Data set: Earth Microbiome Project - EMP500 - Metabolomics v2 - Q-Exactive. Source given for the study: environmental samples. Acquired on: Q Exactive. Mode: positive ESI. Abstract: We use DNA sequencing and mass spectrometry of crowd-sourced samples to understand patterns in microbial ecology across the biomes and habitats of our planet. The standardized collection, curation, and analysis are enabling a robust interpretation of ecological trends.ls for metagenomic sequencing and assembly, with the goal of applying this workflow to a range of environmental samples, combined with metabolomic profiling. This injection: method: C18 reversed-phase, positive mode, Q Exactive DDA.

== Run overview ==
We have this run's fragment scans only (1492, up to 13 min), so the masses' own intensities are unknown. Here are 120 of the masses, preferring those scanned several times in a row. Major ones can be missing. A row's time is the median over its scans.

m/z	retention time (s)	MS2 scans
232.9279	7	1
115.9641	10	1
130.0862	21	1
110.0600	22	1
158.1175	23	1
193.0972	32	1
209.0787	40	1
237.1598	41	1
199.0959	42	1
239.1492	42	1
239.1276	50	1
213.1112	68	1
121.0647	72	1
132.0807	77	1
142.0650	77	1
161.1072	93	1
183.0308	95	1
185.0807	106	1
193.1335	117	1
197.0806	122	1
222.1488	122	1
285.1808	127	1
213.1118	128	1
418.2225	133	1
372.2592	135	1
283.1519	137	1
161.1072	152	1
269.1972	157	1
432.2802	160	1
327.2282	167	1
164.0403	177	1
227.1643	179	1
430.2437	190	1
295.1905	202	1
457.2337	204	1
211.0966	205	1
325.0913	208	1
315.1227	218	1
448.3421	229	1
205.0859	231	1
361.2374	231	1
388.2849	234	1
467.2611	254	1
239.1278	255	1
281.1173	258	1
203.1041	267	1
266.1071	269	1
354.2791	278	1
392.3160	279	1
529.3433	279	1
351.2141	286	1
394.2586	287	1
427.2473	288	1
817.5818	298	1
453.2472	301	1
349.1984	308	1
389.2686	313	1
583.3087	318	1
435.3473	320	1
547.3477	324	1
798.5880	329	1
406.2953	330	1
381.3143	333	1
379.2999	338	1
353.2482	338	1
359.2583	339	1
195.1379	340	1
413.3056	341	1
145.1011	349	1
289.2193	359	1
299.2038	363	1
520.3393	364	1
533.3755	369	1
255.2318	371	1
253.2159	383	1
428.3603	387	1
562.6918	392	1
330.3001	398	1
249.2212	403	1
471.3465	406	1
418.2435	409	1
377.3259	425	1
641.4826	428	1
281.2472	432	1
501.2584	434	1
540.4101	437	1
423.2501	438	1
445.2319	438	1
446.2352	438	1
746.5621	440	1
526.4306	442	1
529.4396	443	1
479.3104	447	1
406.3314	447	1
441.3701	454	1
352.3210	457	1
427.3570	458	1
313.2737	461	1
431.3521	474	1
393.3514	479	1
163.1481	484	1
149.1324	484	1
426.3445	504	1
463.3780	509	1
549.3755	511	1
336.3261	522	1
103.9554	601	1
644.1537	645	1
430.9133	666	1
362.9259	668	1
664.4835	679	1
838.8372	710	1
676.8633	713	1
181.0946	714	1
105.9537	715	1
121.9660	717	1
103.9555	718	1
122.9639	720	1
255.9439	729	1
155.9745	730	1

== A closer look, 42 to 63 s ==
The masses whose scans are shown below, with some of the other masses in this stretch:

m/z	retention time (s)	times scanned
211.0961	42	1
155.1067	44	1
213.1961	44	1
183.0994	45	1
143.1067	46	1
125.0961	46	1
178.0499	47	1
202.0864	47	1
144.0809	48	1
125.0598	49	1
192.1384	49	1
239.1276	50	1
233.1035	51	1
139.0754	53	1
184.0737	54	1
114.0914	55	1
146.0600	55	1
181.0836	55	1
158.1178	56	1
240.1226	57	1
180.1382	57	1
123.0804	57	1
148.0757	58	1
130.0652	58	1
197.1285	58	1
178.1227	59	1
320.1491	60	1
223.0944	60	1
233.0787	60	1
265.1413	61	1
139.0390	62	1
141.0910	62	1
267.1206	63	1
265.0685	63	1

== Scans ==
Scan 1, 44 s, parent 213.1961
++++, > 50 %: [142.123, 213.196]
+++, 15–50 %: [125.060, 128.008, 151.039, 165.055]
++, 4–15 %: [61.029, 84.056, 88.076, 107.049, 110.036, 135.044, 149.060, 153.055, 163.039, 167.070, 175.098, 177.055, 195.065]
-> Tentative composition C12H25N2O+.

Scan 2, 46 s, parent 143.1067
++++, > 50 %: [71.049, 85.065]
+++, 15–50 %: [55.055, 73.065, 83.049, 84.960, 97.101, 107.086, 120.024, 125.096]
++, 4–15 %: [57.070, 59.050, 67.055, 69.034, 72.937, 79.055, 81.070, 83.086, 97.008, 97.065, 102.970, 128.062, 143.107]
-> C8H15O2+; most likely C8H14O2 as [M+H]+. No structure assigned. Estimated probability 0.87.
Peak formulas, by exact mass: 143.107 precursor; 125.096 C8H13O+; 107.086 C8H11+; 97.101 C7H13+; 97.065 C6H9O+; 85.065 C5H9O+; 83.086 C6H11+; 83.049 C5H7O+; 81.070 C6H9+; 79.055 C6H7+; 73.065 C4H9O+; 71.049 C4H7O+; 69.034 C4H5O+; 67.055 C5H7+; 59.050 C3H7O+; 57.070 C4H9+; 55.055 C4H7+

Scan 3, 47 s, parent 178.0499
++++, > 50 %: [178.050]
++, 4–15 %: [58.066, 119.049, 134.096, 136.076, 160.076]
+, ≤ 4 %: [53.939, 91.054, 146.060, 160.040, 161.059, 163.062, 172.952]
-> Tentative composition C9H8NO3+.

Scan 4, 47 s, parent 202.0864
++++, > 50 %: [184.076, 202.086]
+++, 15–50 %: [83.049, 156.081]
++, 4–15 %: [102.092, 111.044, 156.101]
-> Best formula C12H11NO2 as [M+H]+; not identified further.
Peak formulas, by exact mass: 202.086 precursor; 184.076 C12H10NO+; 156.081 C11H10N+; 111.044 C6H7O2+; 83.049 C5H7O+

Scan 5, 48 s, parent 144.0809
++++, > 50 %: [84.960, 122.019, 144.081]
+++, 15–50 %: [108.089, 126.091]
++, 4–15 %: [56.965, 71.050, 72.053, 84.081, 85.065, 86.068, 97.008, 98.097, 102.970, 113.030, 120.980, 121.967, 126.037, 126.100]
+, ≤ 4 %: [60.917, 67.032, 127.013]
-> Tentative composition C10H10N+. This scan alone may not settle the call.

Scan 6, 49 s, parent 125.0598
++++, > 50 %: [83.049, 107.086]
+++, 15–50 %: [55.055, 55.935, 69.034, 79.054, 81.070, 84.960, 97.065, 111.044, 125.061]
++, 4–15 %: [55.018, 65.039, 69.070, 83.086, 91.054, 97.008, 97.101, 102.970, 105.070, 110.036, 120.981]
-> C7H9O2+; most likely C7H8O2 as [M+H]+. No structure assigned. Estimated probability 0.75.
Peak formulas, by exact mass: 125.061 precursor; 111.044 C6H7O2+; 110.036 C6H6O2+•; 97.065 C6H9O+; 83.049 C5H7O+; 81.070 C6H9+; 79.054 C6H7+; 69.070 C5H9+; 69.034 C4H5O+; 65.039 C5H5+; 55.055 C4H7+; 55.018 C3H3O+

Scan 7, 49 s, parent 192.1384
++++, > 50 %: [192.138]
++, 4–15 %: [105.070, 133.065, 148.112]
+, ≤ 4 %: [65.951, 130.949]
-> C12H18NO+; most likely C12H17NO as [M+H]+. No structure assigned. Estimated probability 0.89.
Peak formulas, by exact mass: 192.138 precursor; 148.112 C10H14N+; 133.065 C9H9O+; 105.070 C8H9+
Possible structures for C12H17NO [M+H]+ (probability): 10% schleiferon A, CC(=O)C(C)NCCc1ccccc1; 6% 1-[ethyl(methyl)amino]-1-phenylpropan-2-one, CCN(C)C(C(C)=O)c1ccccc1 (in silico); 84% something else

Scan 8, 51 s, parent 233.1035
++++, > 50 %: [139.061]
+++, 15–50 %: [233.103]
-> Tentative composition C11H13N4O2+. Estimated probability 0.65.
Peak formulas, by exact mass: 233.103 precursor; 139.061 C5H7N4O+

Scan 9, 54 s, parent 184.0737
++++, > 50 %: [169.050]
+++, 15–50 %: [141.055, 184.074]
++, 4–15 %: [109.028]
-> Ranked ion formulas (unconfirmed): C5H15NO4P+ 0.19. By mass alone: 169.050 C8H9O4+, 141.055 C7H9O3+.

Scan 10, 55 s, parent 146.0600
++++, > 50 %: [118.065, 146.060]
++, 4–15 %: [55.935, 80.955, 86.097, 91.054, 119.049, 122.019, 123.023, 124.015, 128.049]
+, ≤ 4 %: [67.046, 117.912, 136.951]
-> Ion formula C9H8NO+; adduct and structure open. Estimated probability 1.00.
Peak formulas, by exact mass: 146.060 precursor; 128.049 C9H6N+; 119.049 C8H7O+; 118.065 C8H8N+; 91.054 C7H7+

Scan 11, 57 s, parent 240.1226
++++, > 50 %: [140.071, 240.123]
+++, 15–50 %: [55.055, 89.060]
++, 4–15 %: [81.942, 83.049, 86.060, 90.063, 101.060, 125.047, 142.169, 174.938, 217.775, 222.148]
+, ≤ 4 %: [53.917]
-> C12H18NO4+; most likely C12H17NO4 as [M+H]+. No structure assigned. This scan alone may not settle the call. Estimated probability 0.70.
Peak formulas, by exact mass: 240.123 precursor; 140.071 C7H10NO2+; 101.060 C5H9O2+; 89.060 C4H9O2+; 86.060 C4H8NO+; 83.049 C5H7O+; 55.055 C4H7+

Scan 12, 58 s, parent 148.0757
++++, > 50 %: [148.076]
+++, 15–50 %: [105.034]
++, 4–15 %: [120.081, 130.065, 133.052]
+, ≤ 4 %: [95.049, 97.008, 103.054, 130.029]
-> C9H10NO+; most likely C9H9NO as [M+H]+. No structure assigned. Estimated probability 0.92. Class: Indoles and derivatives.
Peak formulas, by exact mass: 148.076 precursor; 133.052 C8H7NO+•; 130.065 C9H8N+; 120.081 C8H10N+; 105.034 C7H5O+; 103.054 C8H7+; 95.049 C6H7O+
Possible structures for C9H9NO [M+H]+ (probability): 20% 3-methyl-1H-indol-2-ol, Cc1c(O)[nH]c2ccccc12; 80% something else

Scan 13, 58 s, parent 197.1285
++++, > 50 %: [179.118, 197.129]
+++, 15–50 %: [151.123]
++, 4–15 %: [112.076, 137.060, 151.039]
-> C10H17N2O2+; most likely C10H16N2O2 as [M+H]+. No structure assigned. Estimated probability 0.97.
Peak formulas, by exact mass: 197.129 precursor; 179.118 C10H15N2O+; 151.123 C9H15N2+; 137.060 C8H9O2+; 112.076 C6H10NO+
Possible structures for C10H16N2O2 [M+H]+ (probability): 34% 7-(1H-imidazol-5-yl)heptanoic acid, O=C(O)CCCCCCc1cnc[nH]1; 4% 7-(1H-imidazol-2-yl)heptanoic acid, O=C(O)CCCCCCc1ncc[nH]1; 62% something else

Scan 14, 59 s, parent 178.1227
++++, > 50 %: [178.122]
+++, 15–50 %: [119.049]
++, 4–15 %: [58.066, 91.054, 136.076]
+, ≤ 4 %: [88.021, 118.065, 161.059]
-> Ion formula C11H16NO+; adduct and structure open. Estimated probability 1.00.
Peak formulas, by exact mass: 178.122 precursor; 136.076 C8H10NO+; 119.049 C8H7O+; 118.065 C8H8N+; 91.054 C7H7+; 58.066 C3H8N+
Possible structures for C11H16NO [M]+ (probability): 34% (3-formylphenyl)methyl-trimethylazanium, C[N+](C)(C)Cc1cccc(C=O)c1; 27% (2-formylphenyl)methyl-trimethylazanium, C[N+](C)(C)Cc1ccccc1C=O; 16% trimethyl(phenacyl)azanium, C[N+](C)(C)CC(=O)c1ccccc1; 4% (4-formylphenyl)methyl-trimethylazanium, C[N+](C)(C)Cc1ccc(C=O)cc1; 19% something else

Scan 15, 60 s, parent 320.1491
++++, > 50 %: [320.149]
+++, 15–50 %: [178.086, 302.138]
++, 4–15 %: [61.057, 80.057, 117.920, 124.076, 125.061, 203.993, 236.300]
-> Ion formula C17H22NO5+; adduct and structure open. Estimated probability 0.91.
Peak formulas, by exact mass: 320.149 precursor; 302.138 C17H20NO4+; 178.086 C10H12NO2+; 125.061 C7H9O2+; 124.076 C7H10NO+
Possible structures for C17H21NO5 [M+H]+ (probability): 10% COc1ccccc1OCCNCC(O)c1ccc(O)c(O)c1; 4% CN1CCC23c4c5ccc(O)c4OC2C(O)(O)CCC3(O)C1C5; 3% CN1CCC2C3Oc4cc(ccc4O)CC1C2(O)C(O)CC3=O; 83% something else

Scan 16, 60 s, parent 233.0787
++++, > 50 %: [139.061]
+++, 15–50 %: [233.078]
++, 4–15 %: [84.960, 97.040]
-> Ranked ion formulas (unconfirmed): C9H9N6O2+ 0.12. By mass alone: 139.061 C5H7N4O+.

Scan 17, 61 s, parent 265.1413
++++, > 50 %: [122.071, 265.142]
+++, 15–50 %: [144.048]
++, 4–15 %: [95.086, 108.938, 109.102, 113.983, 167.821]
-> By mass alone: 122.071 C6H8N3+, 109.102 C8H13+, 95.086 C7H11+.

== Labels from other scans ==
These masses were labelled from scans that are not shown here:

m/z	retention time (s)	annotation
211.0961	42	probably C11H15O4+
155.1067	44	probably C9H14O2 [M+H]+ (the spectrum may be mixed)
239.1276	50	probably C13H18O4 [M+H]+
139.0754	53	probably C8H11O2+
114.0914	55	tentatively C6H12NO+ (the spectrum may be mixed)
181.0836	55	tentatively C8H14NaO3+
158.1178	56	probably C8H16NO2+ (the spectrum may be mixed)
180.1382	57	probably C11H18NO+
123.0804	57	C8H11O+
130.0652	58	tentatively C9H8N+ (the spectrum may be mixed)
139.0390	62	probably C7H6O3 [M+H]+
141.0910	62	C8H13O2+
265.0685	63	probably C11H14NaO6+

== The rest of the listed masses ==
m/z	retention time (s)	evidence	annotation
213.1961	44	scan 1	tentatively C12H25N2O+
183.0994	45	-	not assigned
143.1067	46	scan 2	probably C8H14O2 [M+H]+
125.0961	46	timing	probably [M+H-H2O]+ of the molecule that gives 143.1067 (C8H14O2)
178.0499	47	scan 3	tentatively C9H8NO3+
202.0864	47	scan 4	probably C12H11NO2 [M+H]+
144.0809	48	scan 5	tentatively C10H10N+
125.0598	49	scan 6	probably C7H8O2 [M+H]+
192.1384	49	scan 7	probably C12H17NO [M+H]+
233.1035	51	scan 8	tentatively C11H13N4O2+
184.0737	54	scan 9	not assigned
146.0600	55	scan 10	C9H8NO+
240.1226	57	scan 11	probably C12H17NO4 [M+H]+
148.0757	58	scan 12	probably C9H9NO [M+H]+
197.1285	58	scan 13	probably C10H16N2O2 [M+H]+
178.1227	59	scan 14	C11H16NO+
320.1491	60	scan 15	C17H22NO5+
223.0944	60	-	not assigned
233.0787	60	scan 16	not assigned
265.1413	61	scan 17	not assigned
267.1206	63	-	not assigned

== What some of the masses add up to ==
- At 46 s, 2 masses probably come from one molecule, C8H14O2: 143.1067 [M+H]+ and 125.0961 [M+H-H2O]+.